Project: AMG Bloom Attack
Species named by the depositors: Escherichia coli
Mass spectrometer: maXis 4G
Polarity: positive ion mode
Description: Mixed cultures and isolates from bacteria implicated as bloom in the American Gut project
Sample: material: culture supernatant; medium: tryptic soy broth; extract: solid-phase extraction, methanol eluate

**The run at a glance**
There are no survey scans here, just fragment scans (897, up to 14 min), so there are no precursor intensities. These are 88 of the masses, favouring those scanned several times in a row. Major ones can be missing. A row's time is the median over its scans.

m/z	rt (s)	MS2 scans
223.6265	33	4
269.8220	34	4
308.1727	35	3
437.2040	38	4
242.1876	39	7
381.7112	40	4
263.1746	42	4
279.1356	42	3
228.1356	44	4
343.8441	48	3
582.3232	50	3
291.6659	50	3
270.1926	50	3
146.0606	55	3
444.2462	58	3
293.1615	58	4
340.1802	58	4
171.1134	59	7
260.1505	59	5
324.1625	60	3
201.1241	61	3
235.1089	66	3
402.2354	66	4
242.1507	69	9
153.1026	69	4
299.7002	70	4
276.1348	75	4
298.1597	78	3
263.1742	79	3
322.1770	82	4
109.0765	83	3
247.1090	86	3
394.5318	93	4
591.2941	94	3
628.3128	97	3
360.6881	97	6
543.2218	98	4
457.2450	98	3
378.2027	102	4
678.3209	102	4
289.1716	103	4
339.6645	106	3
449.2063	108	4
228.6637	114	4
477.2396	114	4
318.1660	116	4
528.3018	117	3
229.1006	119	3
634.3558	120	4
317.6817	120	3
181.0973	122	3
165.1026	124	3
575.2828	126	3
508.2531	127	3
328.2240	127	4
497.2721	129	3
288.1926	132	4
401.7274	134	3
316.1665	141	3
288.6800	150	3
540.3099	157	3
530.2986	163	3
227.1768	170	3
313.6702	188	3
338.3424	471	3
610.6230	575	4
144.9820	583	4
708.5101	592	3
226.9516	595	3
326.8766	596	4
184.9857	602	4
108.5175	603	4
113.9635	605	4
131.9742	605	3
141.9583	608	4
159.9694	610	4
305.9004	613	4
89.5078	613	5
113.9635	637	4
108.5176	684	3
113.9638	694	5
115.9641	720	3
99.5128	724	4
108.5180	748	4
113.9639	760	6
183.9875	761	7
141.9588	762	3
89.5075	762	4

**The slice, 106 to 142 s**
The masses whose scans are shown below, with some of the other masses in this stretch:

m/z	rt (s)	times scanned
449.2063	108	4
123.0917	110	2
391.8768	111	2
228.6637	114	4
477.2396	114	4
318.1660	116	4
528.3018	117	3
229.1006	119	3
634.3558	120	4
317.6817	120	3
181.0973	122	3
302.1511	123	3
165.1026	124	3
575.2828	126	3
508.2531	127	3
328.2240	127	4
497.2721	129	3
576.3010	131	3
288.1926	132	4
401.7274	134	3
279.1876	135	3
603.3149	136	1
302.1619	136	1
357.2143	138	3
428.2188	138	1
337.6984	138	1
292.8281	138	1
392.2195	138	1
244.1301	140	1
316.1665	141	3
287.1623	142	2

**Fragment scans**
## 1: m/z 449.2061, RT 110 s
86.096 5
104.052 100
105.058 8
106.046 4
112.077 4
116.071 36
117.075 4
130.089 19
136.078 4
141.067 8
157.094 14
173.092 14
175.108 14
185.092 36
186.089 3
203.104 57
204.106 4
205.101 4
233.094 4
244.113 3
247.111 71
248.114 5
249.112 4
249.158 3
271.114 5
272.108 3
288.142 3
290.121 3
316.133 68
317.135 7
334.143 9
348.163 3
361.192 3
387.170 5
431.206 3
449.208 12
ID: [M+H]+ of C18H32N4O7S; probably CSCCC(NC(=O)C(NC(=O)C(N)C(C)O)C(C)O)C(=O)N1CCCC1C(=O)O or a near isomer. (p = 0.78). Class: Carboxylic acids and derivatives.
Peaks:
  86.096 C5H12N+
  104.052 C4H10NS+
  116.071 C5H10NO2+
  141.067 C6H9N2O2+
  173.092 C7H13N2O3+
  175.108 C7H15N2O3+
  185.092 C8H13N2O3+
  203.104 C8H15N2O4+
  247.111 C10H19N2O3S+
  249.112 C14H17O4+
  316.133 C13H22N3O4S+
  334.143 C13H24N3O5S+
  387.170 C16H27N4O5S+
  449.208 C18H33N4O7S+ (precursor)

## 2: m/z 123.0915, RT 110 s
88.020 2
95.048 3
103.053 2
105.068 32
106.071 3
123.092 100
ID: Best ion formula, uncertain: C7H11N2+. A better scan would help confirm this.

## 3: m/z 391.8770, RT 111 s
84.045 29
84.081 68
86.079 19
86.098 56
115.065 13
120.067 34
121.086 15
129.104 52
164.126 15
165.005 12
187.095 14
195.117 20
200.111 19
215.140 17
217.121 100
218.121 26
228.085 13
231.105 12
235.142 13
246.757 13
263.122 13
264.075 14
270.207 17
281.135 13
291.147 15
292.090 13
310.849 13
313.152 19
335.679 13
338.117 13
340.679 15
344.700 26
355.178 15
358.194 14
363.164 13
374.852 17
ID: Precursor loses NH3 to 374.852. By mass alone: 164.126 C7H18NO3+, 121.086 C5H13O3+, 84.081 C5H10N+, 84.045 C4H6NO+. Often a marker: 84.081 (lysine or pipecolate immonium), 84.045 (glutamate or glutamine fragment); isomers are possible.

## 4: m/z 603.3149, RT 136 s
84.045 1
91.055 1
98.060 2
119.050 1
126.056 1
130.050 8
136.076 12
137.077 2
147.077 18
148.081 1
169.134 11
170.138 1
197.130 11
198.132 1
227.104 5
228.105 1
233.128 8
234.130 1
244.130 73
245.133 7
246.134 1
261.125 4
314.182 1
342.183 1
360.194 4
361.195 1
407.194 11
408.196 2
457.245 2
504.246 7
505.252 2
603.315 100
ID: [M+H]+ of C29H42N6O8; probably CC(C)C(N)C(=O)N1CCCC1C(=O)NC(Cc1ccc(O)cc1)C(=O)N1CCCC1C(=O)NC(CCC(N)=O)C(=O)O or a near isomer. (p = 0.78). Class: Polypeptides.
Peaks:
  130.050 C5H8NO3+
  136.076 C8H10NO+
  147.077 C5H11N2O3+
  169.134 C9H17N2O+
  197.130 C10H17N2O2+
  233.128 C13H17N2O2+
  504.246 C24H34N5O7+
  603.315 C29H43N6O8+ (precursor)

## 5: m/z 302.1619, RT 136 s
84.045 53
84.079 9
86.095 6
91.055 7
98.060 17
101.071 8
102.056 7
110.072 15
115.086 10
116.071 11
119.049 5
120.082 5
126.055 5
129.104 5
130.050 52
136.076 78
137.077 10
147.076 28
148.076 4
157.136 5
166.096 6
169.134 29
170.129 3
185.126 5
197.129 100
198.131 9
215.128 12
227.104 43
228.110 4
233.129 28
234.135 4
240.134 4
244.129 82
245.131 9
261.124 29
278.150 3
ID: Tentative formulas, best first: C15H20N5O2+ 0.48. By mass alone: 116.071 C5H10NO2+, 115.086 C5H11N2O+, 102.056 C4H8NO2+, 101.071 C4H9N2O+, 91.055 C7H7+, 86.095 C5H12N+, 84.079 C5H10N+, 84.045 C4H6NO+. Often a marker: 84.045 (glutamate or glutamine fragment); isomers are possible.

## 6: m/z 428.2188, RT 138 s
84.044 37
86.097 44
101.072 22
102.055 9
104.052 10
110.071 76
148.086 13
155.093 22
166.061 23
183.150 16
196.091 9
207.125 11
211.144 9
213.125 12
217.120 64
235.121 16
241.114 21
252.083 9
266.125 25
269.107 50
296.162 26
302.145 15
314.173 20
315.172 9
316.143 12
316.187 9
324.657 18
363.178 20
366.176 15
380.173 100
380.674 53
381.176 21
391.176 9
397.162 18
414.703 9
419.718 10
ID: By mass alone: 102.055 C4H8NO2+, 101.072 C4H9N2O+, 86.097 C5H12N+, 84.044 C4H6NO+. Often a marker: 86.097 (leucine or isoleucine immonium), 84.044 (glutamate or glutamine fragment); isomers are possible.

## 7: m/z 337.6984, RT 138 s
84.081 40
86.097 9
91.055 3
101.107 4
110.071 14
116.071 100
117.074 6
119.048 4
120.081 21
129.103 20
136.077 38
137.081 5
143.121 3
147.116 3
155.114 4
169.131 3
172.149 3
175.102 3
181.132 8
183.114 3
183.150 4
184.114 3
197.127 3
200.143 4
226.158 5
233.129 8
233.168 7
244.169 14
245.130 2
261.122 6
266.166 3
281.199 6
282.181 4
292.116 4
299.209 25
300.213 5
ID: By mass alone: 116.071 C5H10NO2+, 86.097 C5H12N+, 84.081 C5H10N+. Often a marker: 84.081 (lysine or pipecolate immonium); isomers are possible.

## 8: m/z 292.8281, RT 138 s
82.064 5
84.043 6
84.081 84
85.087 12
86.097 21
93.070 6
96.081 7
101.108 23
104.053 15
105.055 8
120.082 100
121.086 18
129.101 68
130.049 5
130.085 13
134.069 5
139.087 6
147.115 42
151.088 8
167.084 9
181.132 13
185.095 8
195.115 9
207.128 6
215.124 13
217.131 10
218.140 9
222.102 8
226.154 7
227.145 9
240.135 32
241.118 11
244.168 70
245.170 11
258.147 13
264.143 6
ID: By mass alone: 86.097 C5H12N+, 84.081 C5H10N+. Often a marker: 86.097 (leucine or isoleucine immonium), 84.081 (lysine or pipecolate immonium); isomers are possible.

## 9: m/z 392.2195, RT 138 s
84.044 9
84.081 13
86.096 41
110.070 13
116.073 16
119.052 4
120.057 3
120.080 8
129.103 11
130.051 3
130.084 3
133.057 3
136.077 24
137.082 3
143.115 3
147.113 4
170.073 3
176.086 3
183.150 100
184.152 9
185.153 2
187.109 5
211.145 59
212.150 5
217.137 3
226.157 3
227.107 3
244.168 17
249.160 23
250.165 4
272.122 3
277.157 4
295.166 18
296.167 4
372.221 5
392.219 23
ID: [M+H]+ of C20H29N3O5; a weak lead is Pro-Leu-Tyr, CC(C)CC(NC(=O)C1CCCN1)C(=O)NC(Cc1ccc(O)cc1)C(=O)O or something close to it. (p = 0.51).
Peaks:
  84.044 C4H6NO+
  84.081 C5H10N+
  86.096 C5H12N+
  110.070 C5H8N3+
  120.080 C8H10N+
  129.103 C6H13N2O+
  136.077 C8H10NO+
  147.113 C6H15N2O2+
  183.150 C10H19N2O+
  187.109 C8H15N2O3+
  211.145 C11H19N2O2+
  244.168 C16H22NO+
  249.160 C14H21N2O2+
  295.166 C15H23N2O4+
  392.219 C20H30N3O5+ (precursor)
Structure candidates for C20H29N3O5 [M+H]+, most likely first:
  Pro-Leu-Tyr, CC(C)CC(NC(=O)C1CCCN1)C(=O)NC(Cc1ccc(O)cc1)C(=O)O, p=0.13
  Pro-Ile-Tyr, CCC(C)C(NC(=O)C1CCCN1)C(=O)NC(Cc1ccc(O)cc1)C(=O)O, p=0.07
  other, p=0.80

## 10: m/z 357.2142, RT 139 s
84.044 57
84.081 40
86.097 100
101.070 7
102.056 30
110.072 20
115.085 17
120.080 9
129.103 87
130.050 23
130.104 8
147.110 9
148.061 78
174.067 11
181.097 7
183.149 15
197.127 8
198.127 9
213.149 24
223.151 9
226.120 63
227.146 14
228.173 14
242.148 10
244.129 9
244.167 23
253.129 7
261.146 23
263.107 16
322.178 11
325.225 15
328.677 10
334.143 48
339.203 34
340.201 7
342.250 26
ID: Likely formula C16H28N4O5 ([M+H]+, ion C16H29N4O5+). (p = 0.84).
Peaks:
  84.044 C4H6NO+
  84.081 C5H10N+
  86.097 C5H12N+
  101.070 C4H9N2O+
  102.056 C4H8NO2+
  110.072 C5H8N3+
  115.085 C5H11N2O+
  120.080 C8H10N+
  129.103 C6H13N2O+
  130.050 C5H8NO3+
  148.061 C5H10NO4+
  181.097 C9H13N2O2+
  183.149 C10H19N2O+
  197.127 C10H17N2O2+
  198.127 C14H16N+
  213.149 C12H21O3+
  242.148 C11H20N3O3+
  244.129 C10H18N3O4+
  253.129 C11H17N4O3+
  261.146 C11H21N2O5+
  322.178 C16H24N3O4+
  339.203 C16H27N4O4+

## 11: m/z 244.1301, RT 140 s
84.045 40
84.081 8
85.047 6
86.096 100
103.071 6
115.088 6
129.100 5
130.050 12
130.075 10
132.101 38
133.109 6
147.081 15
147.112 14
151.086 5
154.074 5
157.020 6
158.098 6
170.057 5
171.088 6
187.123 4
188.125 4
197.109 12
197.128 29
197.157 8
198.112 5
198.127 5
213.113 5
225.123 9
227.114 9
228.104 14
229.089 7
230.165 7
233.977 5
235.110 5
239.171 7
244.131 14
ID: Tentative formulas, best first: C10H18N3O4+ 0.75. If right, neutral C10H17N3O4, [M+H]+. If C10H18N3O4+: fragments: 151.086 C8H11N2O+, 147.112 C6H15N2O2+, 132.101 C6H14NO2+, 130.050 C5H8NO3+, 86.096 C5H12N+, 84.081 C5H10N+, 84.045 C4H6NO+.

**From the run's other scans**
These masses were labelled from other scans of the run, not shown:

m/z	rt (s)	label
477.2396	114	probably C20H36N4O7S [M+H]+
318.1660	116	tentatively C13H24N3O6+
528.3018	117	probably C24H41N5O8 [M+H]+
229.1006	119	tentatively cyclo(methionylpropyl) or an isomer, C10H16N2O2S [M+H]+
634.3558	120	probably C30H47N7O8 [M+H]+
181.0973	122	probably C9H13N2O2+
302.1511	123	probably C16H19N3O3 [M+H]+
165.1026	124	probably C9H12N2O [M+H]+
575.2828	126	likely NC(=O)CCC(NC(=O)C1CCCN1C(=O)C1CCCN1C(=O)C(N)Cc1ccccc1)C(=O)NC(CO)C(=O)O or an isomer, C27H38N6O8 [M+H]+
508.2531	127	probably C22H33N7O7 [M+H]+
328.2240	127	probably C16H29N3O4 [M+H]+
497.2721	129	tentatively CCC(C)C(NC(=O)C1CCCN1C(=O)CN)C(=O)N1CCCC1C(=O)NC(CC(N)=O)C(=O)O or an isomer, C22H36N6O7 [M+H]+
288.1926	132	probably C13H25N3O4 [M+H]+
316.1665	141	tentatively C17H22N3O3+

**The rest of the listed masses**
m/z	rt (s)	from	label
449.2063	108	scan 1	likely CSCCC(NC(=O)C(NC(=O)C(N)C(C)O)C(C)O)C(=O)N1CCCC1C(=O)O or an isomer, C18H32N4O7S [M+H]+
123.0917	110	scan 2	tentatively C7H11N2+
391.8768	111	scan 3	unknown
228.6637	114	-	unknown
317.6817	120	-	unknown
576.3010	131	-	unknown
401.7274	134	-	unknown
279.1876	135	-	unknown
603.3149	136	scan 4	likely CC(C)C(N)C(=O)N1CCCC1C(=O)NC(Cc1ccc(O)cc1)C(=O)N1CCCC1C(=O)NC(CCC(N)=O)C(=O)O or an isomer, C29H42N6O8 [M+H]+
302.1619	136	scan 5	unknown
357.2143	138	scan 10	probably C16H28N4O5 [M+H]+
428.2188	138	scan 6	unknown
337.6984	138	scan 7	unknown
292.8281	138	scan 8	unknown
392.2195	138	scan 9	tentatively Pro-Leu-Tyr or an isomer, C20H29N3O5 [M+H]+
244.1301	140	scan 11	unknown
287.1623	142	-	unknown